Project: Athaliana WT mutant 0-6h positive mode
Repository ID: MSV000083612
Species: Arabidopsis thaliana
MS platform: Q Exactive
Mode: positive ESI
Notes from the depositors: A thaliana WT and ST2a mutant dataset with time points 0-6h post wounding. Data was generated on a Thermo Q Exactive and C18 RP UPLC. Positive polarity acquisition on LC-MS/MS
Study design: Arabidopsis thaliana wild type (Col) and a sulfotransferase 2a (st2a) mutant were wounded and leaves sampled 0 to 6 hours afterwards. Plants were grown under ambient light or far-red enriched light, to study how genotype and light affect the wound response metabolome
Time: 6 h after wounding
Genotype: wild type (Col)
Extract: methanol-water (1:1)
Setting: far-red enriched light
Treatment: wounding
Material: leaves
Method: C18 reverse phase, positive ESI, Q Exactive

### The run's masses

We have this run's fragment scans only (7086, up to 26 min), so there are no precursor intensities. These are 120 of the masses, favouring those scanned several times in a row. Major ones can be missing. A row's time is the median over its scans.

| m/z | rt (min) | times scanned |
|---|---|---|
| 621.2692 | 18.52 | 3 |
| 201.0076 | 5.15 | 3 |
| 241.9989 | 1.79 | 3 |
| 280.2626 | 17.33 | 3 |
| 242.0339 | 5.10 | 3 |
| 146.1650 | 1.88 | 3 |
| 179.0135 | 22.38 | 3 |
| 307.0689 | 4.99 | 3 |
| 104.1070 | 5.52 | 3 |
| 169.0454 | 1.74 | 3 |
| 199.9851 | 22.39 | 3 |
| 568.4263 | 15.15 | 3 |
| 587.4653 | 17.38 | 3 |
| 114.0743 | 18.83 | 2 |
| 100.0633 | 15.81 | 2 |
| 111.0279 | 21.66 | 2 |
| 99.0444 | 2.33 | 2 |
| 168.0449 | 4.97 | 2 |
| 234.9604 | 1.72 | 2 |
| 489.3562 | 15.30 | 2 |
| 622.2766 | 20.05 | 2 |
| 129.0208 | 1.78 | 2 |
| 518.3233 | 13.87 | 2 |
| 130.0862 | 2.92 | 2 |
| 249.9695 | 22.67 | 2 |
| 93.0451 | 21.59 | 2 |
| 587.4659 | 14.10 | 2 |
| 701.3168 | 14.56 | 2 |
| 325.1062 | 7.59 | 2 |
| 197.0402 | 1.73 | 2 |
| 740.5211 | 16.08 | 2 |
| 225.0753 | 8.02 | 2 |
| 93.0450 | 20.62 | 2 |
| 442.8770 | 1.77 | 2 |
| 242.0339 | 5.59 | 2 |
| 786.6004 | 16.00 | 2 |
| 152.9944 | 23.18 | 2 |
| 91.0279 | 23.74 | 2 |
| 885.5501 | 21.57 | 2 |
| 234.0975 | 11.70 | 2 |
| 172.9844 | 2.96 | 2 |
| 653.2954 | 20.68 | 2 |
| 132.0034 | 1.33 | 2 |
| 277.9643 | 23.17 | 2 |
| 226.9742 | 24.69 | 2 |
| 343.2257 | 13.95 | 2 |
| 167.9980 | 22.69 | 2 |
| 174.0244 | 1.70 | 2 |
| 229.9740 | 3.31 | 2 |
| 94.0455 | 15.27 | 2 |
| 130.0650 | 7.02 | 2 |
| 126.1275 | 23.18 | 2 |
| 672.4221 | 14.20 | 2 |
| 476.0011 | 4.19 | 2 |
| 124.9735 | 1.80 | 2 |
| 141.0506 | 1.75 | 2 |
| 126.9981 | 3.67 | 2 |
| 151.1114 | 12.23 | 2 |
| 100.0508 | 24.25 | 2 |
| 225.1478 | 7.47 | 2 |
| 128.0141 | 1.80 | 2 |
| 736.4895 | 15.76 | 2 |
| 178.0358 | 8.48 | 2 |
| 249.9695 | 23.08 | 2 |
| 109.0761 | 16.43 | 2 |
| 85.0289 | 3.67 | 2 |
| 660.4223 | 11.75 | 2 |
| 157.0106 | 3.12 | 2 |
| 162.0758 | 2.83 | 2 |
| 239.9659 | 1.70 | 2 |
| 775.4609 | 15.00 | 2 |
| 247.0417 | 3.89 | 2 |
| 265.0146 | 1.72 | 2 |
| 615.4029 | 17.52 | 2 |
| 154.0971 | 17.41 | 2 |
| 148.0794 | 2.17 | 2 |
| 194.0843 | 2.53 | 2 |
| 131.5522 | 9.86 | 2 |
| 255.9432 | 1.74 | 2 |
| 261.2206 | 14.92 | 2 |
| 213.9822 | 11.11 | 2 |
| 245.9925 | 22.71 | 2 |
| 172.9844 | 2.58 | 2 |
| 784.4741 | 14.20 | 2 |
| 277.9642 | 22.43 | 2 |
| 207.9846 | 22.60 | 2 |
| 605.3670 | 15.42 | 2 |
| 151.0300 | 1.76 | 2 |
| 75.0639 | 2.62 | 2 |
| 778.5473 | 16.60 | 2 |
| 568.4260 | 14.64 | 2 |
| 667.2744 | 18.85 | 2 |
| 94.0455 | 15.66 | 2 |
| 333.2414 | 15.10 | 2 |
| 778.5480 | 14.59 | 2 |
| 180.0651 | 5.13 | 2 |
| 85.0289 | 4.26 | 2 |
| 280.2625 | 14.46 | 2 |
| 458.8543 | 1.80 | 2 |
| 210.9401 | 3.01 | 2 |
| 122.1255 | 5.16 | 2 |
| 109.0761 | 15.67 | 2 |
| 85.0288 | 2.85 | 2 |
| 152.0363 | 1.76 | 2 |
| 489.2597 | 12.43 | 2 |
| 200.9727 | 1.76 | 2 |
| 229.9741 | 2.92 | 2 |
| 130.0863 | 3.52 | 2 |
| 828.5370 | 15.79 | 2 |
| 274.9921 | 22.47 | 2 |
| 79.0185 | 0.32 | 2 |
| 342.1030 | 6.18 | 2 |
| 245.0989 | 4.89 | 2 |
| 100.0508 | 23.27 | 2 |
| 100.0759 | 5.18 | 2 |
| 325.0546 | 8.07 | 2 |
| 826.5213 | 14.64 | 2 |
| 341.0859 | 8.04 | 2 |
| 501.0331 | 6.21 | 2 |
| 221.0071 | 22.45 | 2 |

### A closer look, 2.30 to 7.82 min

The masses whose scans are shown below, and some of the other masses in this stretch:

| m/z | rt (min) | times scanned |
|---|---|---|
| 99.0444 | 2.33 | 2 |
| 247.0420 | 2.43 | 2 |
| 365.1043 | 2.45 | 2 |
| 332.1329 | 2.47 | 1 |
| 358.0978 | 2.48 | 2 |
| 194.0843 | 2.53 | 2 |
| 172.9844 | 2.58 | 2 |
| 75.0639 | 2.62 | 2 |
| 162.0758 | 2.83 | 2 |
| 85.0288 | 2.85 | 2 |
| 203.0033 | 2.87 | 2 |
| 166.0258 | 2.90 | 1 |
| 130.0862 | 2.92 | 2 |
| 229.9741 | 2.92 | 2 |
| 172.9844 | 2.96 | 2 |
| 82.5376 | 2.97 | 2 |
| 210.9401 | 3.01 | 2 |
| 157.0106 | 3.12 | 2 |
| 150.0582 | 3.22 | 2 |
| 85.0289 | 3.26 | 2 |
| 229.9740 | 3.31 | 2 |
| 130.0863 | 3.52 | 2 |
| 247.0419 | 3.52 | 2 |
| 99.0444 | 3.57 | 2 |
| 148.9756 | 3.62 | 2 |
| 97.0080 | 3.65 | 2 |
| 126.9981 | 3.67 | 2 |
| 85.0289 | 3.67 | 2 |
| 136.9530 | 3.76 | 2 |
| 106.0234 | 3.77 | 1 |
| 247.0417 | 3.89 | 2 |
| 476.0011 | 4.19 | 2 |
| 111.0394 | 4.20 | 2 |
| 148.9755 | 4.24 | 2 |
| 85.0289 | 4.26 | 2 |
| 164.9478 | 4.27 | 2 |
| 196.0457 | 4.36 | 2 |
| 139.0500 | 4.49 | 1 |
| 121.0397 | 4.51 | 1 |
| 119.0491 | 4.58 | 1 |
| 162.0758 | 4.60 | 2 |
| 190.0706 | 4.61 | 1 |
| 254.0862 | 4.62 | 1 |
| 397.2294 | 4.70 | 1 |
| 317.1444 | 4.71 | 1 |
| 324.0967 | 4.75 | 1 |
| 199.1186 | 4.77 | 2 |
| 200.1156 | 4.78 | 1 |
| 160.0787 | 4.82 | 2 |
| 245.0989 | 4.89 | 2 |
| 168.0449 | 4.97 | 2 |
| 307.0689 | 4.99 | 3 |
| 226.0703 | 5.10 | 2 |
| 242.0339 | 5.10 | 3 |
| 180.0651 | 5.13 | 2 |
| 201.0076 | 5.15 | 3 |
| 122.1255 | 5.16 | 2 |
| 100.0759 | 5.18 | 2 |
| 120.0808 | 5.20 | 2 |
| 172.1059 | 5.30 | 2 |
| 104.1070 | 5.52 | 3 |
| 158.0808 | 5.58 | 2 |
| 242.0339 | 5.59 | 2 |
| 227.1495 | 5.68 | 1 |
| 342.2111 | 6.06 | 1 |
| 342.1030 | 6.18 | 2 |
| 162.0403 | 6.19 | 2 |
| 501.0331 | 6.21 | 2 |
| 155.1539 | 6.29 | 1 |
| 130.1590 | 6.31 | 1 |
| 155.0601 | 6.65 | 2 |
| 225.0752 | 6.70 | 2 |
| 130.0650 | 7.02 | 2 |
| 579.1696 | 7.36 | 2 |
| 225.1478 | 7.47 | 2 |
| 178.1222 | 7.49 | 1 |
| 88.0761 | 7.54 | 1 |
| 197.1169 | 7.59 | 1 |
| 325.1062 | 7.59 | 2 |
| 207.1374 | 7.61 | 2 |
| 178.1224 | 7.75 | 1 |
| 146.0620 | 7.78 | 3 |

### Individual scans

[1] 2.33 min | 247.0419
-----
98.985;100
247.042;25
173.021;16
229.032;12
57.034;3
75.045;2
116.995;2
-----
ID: Ion C7H12NaO8+, likely [M+Na]+ of C7H12O8; structure open. A better scan would help confirm this. Confidence 0.88.
Annotated peaks: 247.042 precursor | 229.032 C7H10NaO7+ (loss of H2O)
Ranked candidates for C7H12O8 [M+Na]+: 2,3,4,5,6-pentahydroxy-7-oxoheptanoic acid, O=CC(O)C(O)C(O)C(O)C(O)C(=O)O (0.07) | 2,3-dihydroxy-3-(3,4,5-trihydroxyoxolan-2-yl)propanoic acid, O=C(O)C(O)C(O)C1OC(O)C(O)C1O (0.06) | 2,3,4,5-tetrahydroxyheptanedioic acid, O=C(O)CC(O)C(O)C(O)C(O)C(=O)O (0.04) | none of these (0.83)

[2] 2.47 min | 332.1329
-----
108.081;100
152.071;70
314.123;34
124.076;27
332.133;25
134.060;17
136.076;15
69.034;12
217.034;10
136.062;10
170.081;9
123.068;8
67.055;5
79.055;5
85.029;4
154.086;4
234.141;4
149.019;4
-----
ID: [M+H]+ of C14H21NO8; a weak lead is Pyridoxine + O-Hex, Cc1ncc(COC2OC(CO)C(O)C(O)C2O)c(CO)c1O or something close to it. Confidence 0.66. Class: Pyridines and derivatives.
Annotated peaks: 332.133 precursor | 314.123 C14H20NO7+ (loss of H2O) | 217.034 C8H9O7+ (loss of C6H13NO) | 170.081 C8H12NO3+ (loss of C6H10O5) | 154.086 C8H12NO2+ (loss of C6H10O6) | 152.071 C8H10NO2+ (loss of C6H12O6) | 136.076 C8H10NO+ (loss of C6H12O7) | 134.060 C8H8NO+ (loss of C6H14O7) | 124.076 C7H10NO+ | 108.081 C7H10N+ | 85.029 C4H5O2+ | 79.055 C6H7+ | 69.034 C4H5O+ | 67.055 C5H7+
Ranked candidates for C14H21NO8 [M+H]+: Pyridoxine + O-Hex, Cc1ncc(COC2OC(CO)C(O)C(O)C2O)c(CO)c1O (0.12) | Cc1ncc(COCC2OC(O)C(O)C(O)C2O)c(CO)c1O (0.06) | Cc1ncc(COC2(CO)OC(CO)C(O)C2O)c(CO)c1O (0.04) | none of these (0.78)

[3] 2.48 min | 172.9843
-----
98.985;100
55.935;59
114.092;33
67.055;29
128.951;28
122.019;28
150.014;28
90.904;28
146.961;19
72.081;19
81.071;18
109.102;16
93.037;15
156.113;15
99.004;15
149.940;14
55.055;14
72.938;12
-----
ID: Likely inorganic or metal-containing ion. A better scan would help confirm this. Confidence 0.78.

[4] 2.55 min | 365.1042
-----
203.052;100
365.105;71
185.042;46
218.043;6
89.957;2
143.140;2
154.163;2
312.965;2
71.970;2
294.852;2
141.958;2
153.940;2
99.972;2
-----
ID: Ion C12H22NaO11+, likely [M+Na]+ of C12H22O11; structure open. Confidence 0.82.
Annotated peaks: 365.105 precursor | 203.052 C6H12NaO6+ (loss of C6H10O5) | 185.042 C6H10NaO5+ (loss of C6H12O6)

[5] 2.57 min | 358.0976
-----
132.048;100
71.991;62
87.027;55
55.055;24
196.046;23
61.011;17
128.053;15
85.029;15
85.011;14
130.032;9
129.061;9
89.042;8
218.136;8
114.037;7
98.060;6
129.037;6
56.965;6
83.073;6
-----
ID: [M+H]+ of C12H23NO7S2; a weak lead is CS(=O)CCCCC(=NO)SC1OC(CO)C(O)C(O)C1O or something close to it. Confidence 0.55. Class: Organooxygen compounds.
Annotated peaks: 196.046 C6H14NO2S2+ (loss of C6H10O5) | 132.048 C5H10NOS+ | 130.032 C5H8NOS+ | 129.037 C6H9OS+ | 128.053 C6H10NS+ | 114.037 C5H8NS+ | 98.060 C5H8NO+ | 89.042 C4H9S+ | 87.027 C4H7S+ | 85.029 C4H5O2+ | 85.011 C4H5S+ | 71.991 C2H2NS+ | 61.011 C2H5S+ | 55.055 C4H7+
Ranked candidates for C12H23NO7S2 [M+H]+: CS(=O)CCCCC(=NO)SC1OC(CO)C(O)C(O)C1O (0.40) | none of these (0.60)

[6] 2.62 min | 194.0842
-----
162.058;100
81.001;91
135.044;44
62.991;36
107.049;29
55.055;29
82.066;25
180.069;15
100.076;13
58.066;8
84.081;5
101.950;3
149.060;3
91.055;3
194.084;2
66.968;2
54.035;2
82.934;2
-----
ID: Ion C7H16NO3S+, likely [M+H]+ of C7H15NO3S; structure open. Confidence 0.84.
Annotated peaks: 194.084 precursor | 180.069 C6H14NO3S+ (loss of CH2) | 162.058 C6H12NO2S+ (loss of CH4O) | 107.049 C7H7O+ | 100.076 C5H10NO+ (loss of C2H6O2S) | 84.081 C5H10N+ (loss of C2H6O3S) | 82.066 C5H8N+ | 81.001 CH5O2S+ (loss of C6H11NO) | 62.991 CH3OS+ (loss of C6H13NO2) | 58.066 C3H8N+ (loss of C4H8O3S) | 55.055 C4H7+ (loss of C3H9NO3S)

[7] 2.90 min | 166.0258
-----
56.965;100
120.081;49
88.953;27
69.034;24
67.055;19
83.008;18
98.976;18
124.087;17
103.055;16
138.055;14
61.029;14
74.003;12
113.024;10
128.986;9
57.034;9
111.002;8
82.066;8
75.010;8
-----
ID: Low-mass fragments fit 113.024 C5H5O3+, 82.066 C5H8N+, 69.034 C4H5O+, 61.029 C2H5O2+, 57.034 C3H5O+. No confident formula. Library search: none.

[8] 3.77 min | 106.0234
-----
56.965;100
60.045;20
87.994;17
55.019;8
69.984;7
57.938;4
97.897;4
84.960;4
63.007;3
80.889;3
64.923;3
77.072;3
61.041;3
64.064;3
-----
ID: No confident formula. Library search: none.

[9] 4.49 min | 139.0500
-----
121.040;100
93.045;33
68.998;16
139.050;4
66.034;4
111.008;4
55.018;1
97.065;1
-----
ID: Tentatively Urocanic acid, O=C(O)C=Cc1cnc[nH]1 (C6H6N2O2, [M+H]+). Confidence 0.55.
Annotated peaks: 139.050 precursor | 121.040 C6H5N2O+ (loss of H2O) | 93.045 C5H5N2+ (loss of CH2O2) | 68.998 C3HO2+ (loss of C3H6N2)
Ranked candidates for C6H6N2O2 [M+H]+: Urocanic acid, O=C(O)C=Cc1cnc[nH]1 (0.55) | 2-(1H-pyrimidin-6-ylidene)acetic acid, O=C(O)C=C1C=CN=CN1 (0.08) | none of these (0.37)

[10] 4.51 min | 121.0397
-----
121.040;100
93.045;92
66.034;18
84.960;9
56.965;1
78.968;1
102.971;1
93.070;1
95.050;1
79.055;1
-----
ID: Comes out with scan 9, and together they fit one molecule, C6H6N2O2, as [M+H]+ there and [M+H-H2O]+ here. That would make the ion C6H5N2O+.
Annotated peaks: 121.040 precursor | 93.045 C5H5N2+ (loss of CO) | 66.034 C4H4N+ (loss of C2HNO)

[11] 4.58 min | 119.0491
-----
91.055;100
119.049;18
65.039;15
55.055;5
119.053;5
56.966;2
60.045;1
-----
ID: Ion formula probably C8H7O+. May be an in-source fragment. Confidence 0.84.
Annotated peaks: 119.049 precursor | 91.055 C7H7+ (loss of CO) | 65.039 C5H5+ (loss of C3H2O)

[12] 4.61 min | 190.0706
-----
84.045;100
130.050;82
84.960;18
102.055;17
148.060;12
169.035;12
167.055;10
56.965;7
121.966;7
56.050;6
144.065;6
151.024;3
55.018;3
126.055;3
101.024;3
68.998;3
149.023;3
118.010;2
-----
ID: Tentatively N-acetyl-dl-glutamic acid, CC(=O)NC(CCC(=O)O)C(=O)O (C7H11NO5, [M+H]+). Confidence 0.61. Class: Carboxylic acids and derivatives.
Annotated peaks: 148.060 C5H10NO4+ (loss of C2H2O) | 144.065 C6H10NO3+ (loss of CH2O2) | 130.050 C5H8NO3+ (loss of C2H4O2) | 102.055 C4H8NO2+ (loss of C3H4O3) | 84.045 C4H6NO+ (loss of C3H6O4) | 56.050 C3H6N+ (loss of C4H6O5)
Ranked candidates for C7H11NO5 [M+H]+: N-acetyl-dl-glutamic acid, CC(=O)NC(CCC(=O)O)C(=O)O (0.61) | none of these (0.39)

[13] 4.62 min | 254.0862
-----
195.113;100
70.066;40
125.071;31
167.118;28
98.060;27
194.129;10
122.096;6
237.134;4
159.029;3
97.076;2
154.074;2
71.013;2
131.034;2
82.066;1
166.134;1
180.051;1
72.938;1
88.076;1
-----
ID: Ion formula probably C8H16NO8+. This ion alone may not settle the call. Some main peaks are unassigned, so the spectrum may be mixed.

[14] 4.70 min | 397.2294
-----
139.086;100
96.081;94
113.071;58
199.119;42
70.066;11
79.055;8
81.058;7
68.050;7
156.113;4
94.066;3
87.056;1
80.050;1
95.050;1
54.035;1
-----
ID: Low-mass fragments fit 113.071 C5H9N2O+, 96.081 C6H10N+, 79.055 C6H7+, 70.066 C4H8N+, 68.050 C4H6N+. No confident formula. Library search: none.

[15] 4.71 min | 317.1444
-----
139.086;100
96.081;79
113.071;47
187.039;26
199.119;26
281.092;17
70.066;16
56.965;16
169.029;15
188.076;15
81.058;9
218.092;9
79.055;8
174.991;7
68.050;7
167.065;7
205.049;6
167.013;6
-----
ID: Low-mass fragments fit 113.071 C5H9N2O+, 96.081 C6H10N+, 79.055 C6H7+, 70.066 C4H8N+, 68.050 C4H6N+. Possible markers: 70.066 (proline immonium). Tentative formulas, best first: C12H21N4O6+ 0.12. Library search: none.

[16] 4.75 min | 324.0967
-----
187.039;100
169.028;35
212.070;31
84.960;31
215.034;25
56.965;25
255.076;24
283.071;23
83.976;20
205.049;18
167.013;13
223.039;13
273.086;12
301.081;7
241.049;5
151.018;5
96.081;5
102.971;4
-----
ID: Low-mass fragments fit 96.081 C6H10N+. Tentative formulas, best first: C17H14N3O4+ 0.16. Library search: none.

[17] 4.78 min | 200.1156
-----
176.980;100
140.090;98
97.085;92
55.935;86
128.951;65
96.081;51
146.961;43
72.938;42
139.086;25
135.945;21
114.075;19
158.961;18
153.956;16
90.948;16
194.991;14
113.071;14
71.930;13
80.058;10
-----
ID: Low-mass fragments fit 113.071 C5H9N2O+, 96.081 C6H10N+. No confident formula. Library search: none.

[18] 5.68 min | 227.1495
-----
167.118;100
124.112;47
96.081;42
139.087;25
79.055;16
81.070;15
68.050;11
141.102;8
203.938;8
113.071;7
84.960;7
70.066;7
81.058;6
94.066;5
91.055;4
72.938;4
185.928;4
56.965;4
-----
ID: Low-mass fragments fit 124.112 C8H14N+, 113.071 C5H9N2O+, 96.081 C6H10N+, 94.066 C6H8N+, 70.066 C4H8N+, 68.050 C4H6N+. Tentative formulas, best first: C10H19N4O2+ 0.28. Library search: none.

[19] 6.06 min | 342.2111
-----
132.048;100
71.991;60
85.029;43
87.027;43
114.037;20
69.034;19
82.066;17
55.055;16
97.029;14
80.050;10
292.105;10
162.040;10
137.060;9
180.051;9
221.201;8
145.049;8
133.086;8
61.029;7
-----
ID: Low-mass fragments fit 133.086 C6H13O3+, 97.029 C5H5O2+, 85.029 C4H5O2+, 82.066 C5H8N+, 80.050 C5H6N+, 69.034 C4H5O+, 61.029 C2H5O2+, 55.055 C4H7+. No confident formula. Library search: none.

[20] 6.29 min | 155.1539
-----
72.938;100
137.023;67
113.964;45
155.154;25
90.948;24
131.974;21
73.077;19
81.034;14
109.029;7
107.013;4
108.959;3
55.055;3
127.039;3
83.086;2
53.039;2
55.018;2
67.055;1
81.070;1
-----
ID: Ion formula C9H19N2+; adduct and structure open. This ion alone may not settle the call. Some main peaks are unassigned, so the spectrum may be mixed.

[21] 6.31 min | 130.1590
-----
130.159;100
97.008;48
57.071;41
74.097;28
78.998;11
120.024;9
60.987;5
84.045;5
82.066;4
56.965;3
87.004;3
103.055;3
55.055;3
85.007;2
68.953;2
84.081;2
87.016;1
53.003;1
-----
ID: Ion formula probably C8H20N+.

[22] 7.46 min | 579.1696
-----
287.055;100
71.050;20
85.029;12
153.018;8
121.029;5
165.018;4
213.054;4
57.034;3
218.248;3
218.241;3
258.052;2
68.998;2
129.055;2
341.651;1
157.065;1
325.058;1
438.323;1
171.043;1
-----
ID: [M+H]+, C27H30O14, CC1OC(Oc2cc(O)c3c(=O)c(OC4OC(C)C(O)C(O)C4O)c(-c4ccc(O)cc4)oc3c2)C(O)C(O)C1O, Kaempferitrin [level 2] Isomers are not excluded. Compound class: Phenylpropanoids and polyketides / Flavonoids.
Annotated peaks: 287.055 C15H11O6+ | 165.018 C8H5O4+ | 153.018 C7H5O4+ | 121.029 C7H5O2+ | 85.029 C4H5O2+ | 71.050 C4H7O+ | 57.034 C3H5O+

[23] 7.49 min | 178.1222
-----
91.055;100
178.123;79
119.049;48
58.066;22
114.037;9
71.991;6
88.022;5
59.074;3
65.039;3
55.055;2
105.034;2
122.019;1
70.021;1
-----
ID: Ion formula C11H16NO+; adduct and structure open. Confidence 1.00.
Annotated peaks: 178.123 precursor | 119.049 C8H7O+ (loss of C3H9N) | 91.055 C7H7+ (loss of C4H9NO) | 58.066 C3H8N+ (loss of C8H8O)
Ranked candidates for C11H16NO [M]+: trimethyl-(2-oxo-1-phenylethyl)azanium, C[N+](C)(C)C(C=O)c1ccccc1 (0.09) | (4-formylphenyl)methyl-trimethylazanium, C[N+](C)(C)Cc1ccc(C=O)cc1 (0.09) | trimethyl(phenacyl)azanium, C[N+](C)(C)CC(=O)c1ccccc1 (0.07) | none of these (0.75)

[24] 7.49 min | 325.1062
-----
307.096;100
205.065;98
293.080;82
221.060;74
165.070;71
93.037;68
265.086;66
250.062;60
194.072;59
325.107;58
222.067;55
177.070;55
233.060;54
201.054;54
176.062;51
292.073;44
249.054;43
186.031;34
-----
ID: Ion formula C19H17O5+; adduct and structure open. Confidence 1.00.
Annotated peaks: 325.107 precursor | 307.096 C19H15O4+ (loss of H2O) | 293.080 C18H13O4+ (loss of CH4O) | 292.073 C18H12O4+• | 265.086 C17H13O3+ (loss of C2H4O2) | 249.054 C16H9O3+ (loss of C3H8O2) | 233.060 C16H9O2+ (loss of C3H8O3) | 222.067 C15H10O2+• | 221.060 C15H9O2+ (loss of C4H8O3) | 205.065 C15H9O+ (loss of C4H8O4) | 201.054 C12H9O3+ (loss of C7H8O2) | 194.072 C14H10O+• | 186.031 C11H6O3+• | 177.070 C14H9+ (loss of C5H8O5) | 176.062 C14H8+• | 165.070 C13H9+ (loss of C6H8O5)

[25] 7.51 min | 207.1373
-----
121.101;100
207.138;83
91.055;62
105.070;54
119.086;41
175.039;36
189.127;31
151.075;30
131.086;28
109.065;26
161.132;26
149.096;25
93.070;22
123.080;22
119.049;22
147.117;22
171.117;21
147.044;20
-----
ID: Ion formula C13H19O2+; adduct and structure open. Confidence 1.00.
Annotated peaks: 207.138 precursor | 189.127 C13H17O+ (loss of H2O) | 171.117 C13H15+ (loss of 2 H2O) | 161.132 C12H17+ (loss of CH2O2) | 151.075 C9H11O2+ (loss of C4H8) | 149.096 C10H13O+ (loss of C3H6O) | 147.117 C11H15+ (loss of C2H4O2) | 131.086 C10H11+ (loss of C3H8O2) | 123.080 C8H11O+ (loss of C5H8O) | 121.101 C9H13+ (loss of C4H6O2) | 119.086 C9H11+ (loss of C4H8O2) | 119.049 C8H7O+ (loss of C5H12O) | 109.065 C7H9O+ (loss of C6H10O) | 105.070 C8H9+ (loss of C5H10O2) | 93.070 C7H9+ (loss of C6H10O2) | 91.055 C7H7+ (loss of C6H12O2)

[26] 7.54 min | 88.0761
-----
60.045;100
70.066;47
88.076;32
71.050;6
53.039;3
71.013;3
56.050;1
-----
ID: Ion C4H10NO+, likely [M+H]+ of C4H9NO; structure open. Confidence 0.91.
Annotated peaks: 88.076 precursor | 71.050 C4H7O+ (loss of NH3) | 70.066 C4H8N+ (loss of H2O) | 60.045 C2H6NO+ (loss of C2H4)
Ranked candidates for C4H9NO [M+H]+: N-ethylacetamide, CCNC(C)=O (0.40) | 3-methylazetidin-2-ol, CC1CNC1O (0.06) | 1-methylazetidin-2-ol, CN1CCC1O (0.06) | 2-methylazetidin-2-ol, CC1(O)CCN1 (0.04) | none of these (0.44)

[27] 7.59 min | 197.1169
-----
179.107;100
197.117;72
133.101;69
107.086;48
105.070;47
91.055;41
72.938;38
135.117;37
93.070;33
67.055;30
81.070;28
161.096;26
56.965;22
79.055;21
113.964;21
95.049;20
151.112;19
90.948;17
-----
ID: [M+H]+ of C11H16O3. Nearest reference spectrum Loliolide, CC1(C)CC(O)CC2(C)OC(=O)C=C12; the fit is partial, so an isomer is as likely.
Annotated peaks: 197.117 precursor | 179.107 C11H15O2+ (loss of H2O) | 161.096 C11H13O+ (loss of 2 H2O) | 151.112 C10H15O+ (loss of CH2O2) | 135.117 C10H15+ (loss of CH2O3) | 133.101 C10H13+ (loss of CH2O2 + H2O) | 107.086 C8H11+ (loss of C3H6O3) | 105.070 C8H9+ (loss of C3H8O3) | 95.049 C6H7O+ (loss of C5H10O2) | 93.070 C7H9+ (loss of C4H8O3) | 91.055 C7H7+ (loss of C4H10O3) | 81.070 C6H9+ (loss of C5H8O3) | 79.055 C6H7+ (loss of C5H10O3)

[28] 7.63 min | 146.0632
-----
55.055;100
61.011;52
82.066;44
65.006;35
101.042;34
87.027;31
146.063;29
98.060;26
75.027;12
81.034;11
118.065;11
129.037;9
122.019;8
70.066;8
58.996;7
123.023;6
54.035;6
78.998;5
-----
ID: Ion formula C6H12NOS+; adduct and structure open. Confidence 1.00. Class: Sulfoxides.
Annotated peaks: 146.063 precursor | 129.037 C6H9OS+ (loss of NH3) | 101.042 C5H9S+ (loss of CH3NO) | 98.060 C5H8NO+ (loss of CH4S) | 87.027 C4H7S+ (loss of C2H5NO) | 82.066 C5H8N+ (loss of CH4OS) | 81.034 C5H5O+ | 75.027 C3H7S+ (loss of C3H5NO) | 70.066 C4H8N+ (loss of C2H4OS) | 65.006 CH5OS+ (loss of C5H7N) | 61.011 C2H5S+ (loss of C4H7NO) | 58.996 C2H3S+ (loss of C4H9NO) | 55.055 C4H7+ (loss of C2H5NOS) | 54.035 C3H4N+ (loss of C3H8OS)

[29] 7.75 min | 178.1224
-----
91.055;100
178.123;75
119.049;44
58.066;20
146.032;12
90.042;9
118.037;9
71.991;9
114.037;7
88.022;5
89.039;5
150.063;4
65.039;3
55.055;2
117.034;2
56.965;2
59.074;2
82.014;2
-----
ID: Ion formula C11H16NO+; adduct and structure open. Confidence 1.00.
Annotated peaks: 178.123 precursor | 119.049 C8H7O+ (loss of C3H9N) | 91.055 C7H7+ (loss of C4H9NO) | 89.039 C7H5+ (loss of C4H11NO) | 58.066 C3H8N+ (loss of C8H8O)
Ranked candidates for C11H16NO [M]+: trimethyl-(2-oxo-1-phenylethyl)azanium, C[N+](C)(C)C(C=O)c1ccccc1 (0.09) | (4-formylphenyl)methyl-trimethylazanium, C[N+](C)(C)Cc1ccc(C=O)cc1 (0.09) | trimethyl(phenacyl)azanium, C[N+](C)(C)CC(=O)c1ccccc1 (0.07) | none of these (0.75)

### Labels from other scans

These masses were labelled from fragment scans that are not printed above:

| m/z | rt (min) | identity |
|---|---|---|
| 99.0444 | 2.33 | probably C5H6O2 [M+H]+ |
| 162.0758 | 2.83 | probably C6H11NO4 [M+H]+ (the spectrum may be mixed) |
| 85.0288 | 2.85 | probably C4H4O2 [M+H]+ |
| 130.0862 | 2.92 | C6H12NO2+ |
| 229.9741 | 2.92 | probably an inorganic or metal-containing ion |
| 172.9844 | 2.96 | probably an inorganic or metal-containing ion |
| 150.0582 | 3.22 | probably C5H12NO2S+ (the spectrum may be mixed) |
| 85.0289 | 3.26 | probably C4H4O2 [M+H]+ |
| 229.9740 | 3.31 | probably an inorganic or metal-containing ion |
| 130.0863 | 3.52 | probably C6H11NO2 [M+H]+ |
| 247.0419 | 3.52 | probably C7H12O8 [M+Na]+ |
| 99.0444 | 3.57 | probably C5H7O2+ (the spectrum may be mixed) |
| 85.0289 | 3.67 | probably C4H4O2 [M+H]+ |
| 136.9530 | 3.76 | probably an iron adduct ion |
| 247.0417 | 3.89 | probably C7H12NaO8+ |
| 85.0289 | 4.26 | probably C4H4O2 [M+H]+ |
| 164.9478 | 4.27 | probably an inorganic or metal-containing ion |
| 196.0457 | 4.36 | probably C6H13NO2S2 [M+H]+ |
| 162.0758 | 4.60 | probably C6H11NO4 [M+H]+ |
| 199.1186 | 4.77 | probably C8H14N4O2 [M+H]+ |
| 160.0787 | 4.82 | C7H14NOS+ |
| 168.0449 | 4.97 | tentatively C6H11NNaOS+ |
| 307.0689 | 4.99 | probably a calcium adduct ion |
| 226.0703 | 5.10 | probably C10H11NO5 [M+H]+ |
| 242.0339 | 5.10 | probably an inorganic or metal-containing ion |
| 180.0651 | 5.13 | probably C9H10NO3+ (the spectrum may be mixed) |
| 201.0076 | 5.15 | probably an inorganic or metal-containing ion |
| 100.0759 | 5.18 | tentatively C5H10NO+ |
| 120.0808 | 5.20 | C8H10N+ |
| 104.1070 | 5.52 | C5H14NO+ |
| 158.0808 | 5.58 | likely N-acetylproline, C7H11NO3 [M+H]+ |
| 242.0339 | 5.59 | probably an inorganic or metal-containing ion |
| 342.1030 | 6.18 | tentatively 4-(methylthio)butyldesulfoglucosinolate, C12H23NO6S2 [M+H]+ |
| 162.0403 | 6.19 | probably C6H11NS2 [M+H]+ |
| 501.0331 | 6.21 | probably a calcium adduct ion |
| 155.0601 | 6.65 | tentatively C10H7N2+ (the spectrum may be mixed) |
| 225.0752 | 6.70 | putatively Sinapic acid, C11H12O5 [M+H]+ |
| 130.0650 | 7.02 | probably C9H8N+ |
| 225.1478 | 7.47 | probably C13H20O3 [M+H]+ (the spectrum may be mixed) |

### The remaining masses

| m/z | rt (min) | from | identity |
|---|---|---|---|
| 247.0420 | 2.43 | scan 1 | probably C7H12O8 [M+Na]+ |
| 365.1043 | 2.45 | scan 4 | probably C12H22O11 [M+Na]+ |
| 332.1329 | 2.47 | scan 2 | tentatively Pyridoxine + O-Hex or an isomer, C14H21NO8 [M+H]+ |
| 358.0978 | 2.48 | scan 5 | tentatively CS(=O)CCCCC(=NO)SC1OC(CO)C(O)C(O)C1O or an isomer, C12H23NO7S2 [M+H]+ |
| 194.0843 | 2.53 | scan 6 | probably C7H15NO3S [M+H]+ |
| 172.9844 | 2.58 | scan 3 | probably an inorganic or metal-containing ion |
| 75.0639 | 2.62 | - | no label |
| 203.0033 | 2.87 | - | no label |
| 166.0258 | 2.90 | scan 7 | no label |
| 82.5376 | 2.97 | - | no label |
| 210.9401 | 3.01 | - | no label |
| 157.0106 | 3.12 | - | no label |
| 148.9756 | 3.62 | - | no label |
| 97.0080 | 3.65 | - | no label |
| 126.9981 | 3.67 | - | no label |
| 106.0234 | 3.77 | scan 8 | no label |
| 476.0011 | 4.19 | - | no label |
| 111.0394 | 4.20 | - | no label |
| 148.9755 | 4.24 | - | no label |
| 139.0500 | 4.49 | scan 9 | tentatively Urocanic acid, C6H6N2O2 [M+H]+ |
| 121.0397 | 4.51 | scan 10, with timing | probably [M+H-H2O]+ of the molecule that gives 139.0500 (tentatively Urocanic acid) |
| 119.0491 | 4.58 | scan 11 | tentatively C8H7O+ |
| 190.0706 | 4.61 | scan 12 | tentatively N-acetyl-dl-glutamic acid, C7H11NO5 [M+H]+ |
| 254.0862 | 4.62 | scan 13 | tentatively C8H16NO8+ (the spectrum may be mixed) |
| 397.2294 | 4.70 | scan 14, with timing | probably [2M+H]+ of the molecule that gives 199.1186 (C8H14N4O2) |
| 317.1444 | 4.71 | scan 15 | no label |
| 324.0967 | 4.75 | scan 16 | no label |
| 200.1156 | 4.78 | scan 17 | no label |
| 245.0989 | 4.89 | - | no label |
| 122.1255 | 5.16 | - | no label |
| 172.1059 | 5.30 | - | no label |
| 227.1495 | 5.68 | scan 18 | no label |
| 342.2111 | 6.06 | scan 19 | no label |
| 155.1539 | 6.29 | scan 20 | probably C9H19N2+ (the spectrum may be mixed) |
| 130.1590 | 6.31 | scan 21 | tentatively C8H20N+ |
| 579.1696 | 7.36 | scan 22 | putatively Kaempferitrin or an isomer, C27H30O14 [M+H]+ |
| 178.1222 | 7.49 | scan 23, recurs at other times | C11H16NO+ (perhaps background, or a peak's tail) |
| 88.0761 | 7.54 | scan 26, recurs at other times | probably C4H9NO [M+H]+ (perhaps background, or a peak's tail) |
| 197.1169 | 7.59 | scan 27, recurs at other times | tentatively Loliolide or an isomer, C11H16O3 [M+H]+ (perhaps background, or a peak's tail) |
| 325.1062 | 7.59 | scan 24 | C19H17O5+ |
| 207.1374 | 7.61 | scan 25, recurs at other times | C13H19O2+ (perhaps background, or a peak's tail) |
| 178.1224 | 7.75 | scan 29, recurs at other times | C11H16NO+ (perhaps background, or a peak's tail) |
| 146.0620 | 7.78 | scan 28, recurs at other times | C6H12NOS+ (perhaps background, or a peak's tail) |

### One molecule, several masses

- At 4.49 min, 2 masses probably come from one molecule, tentatively Urocanic acid (C6H6N2O2): 139.0500 [M+H]+ and 121.0397 [M+H-H2O]+.
- At 4.77 min, 2 masses probably come from one molecule, C8H14N4O2: 199.1186 [M+H]+ and 397.2294 [2M+H]+.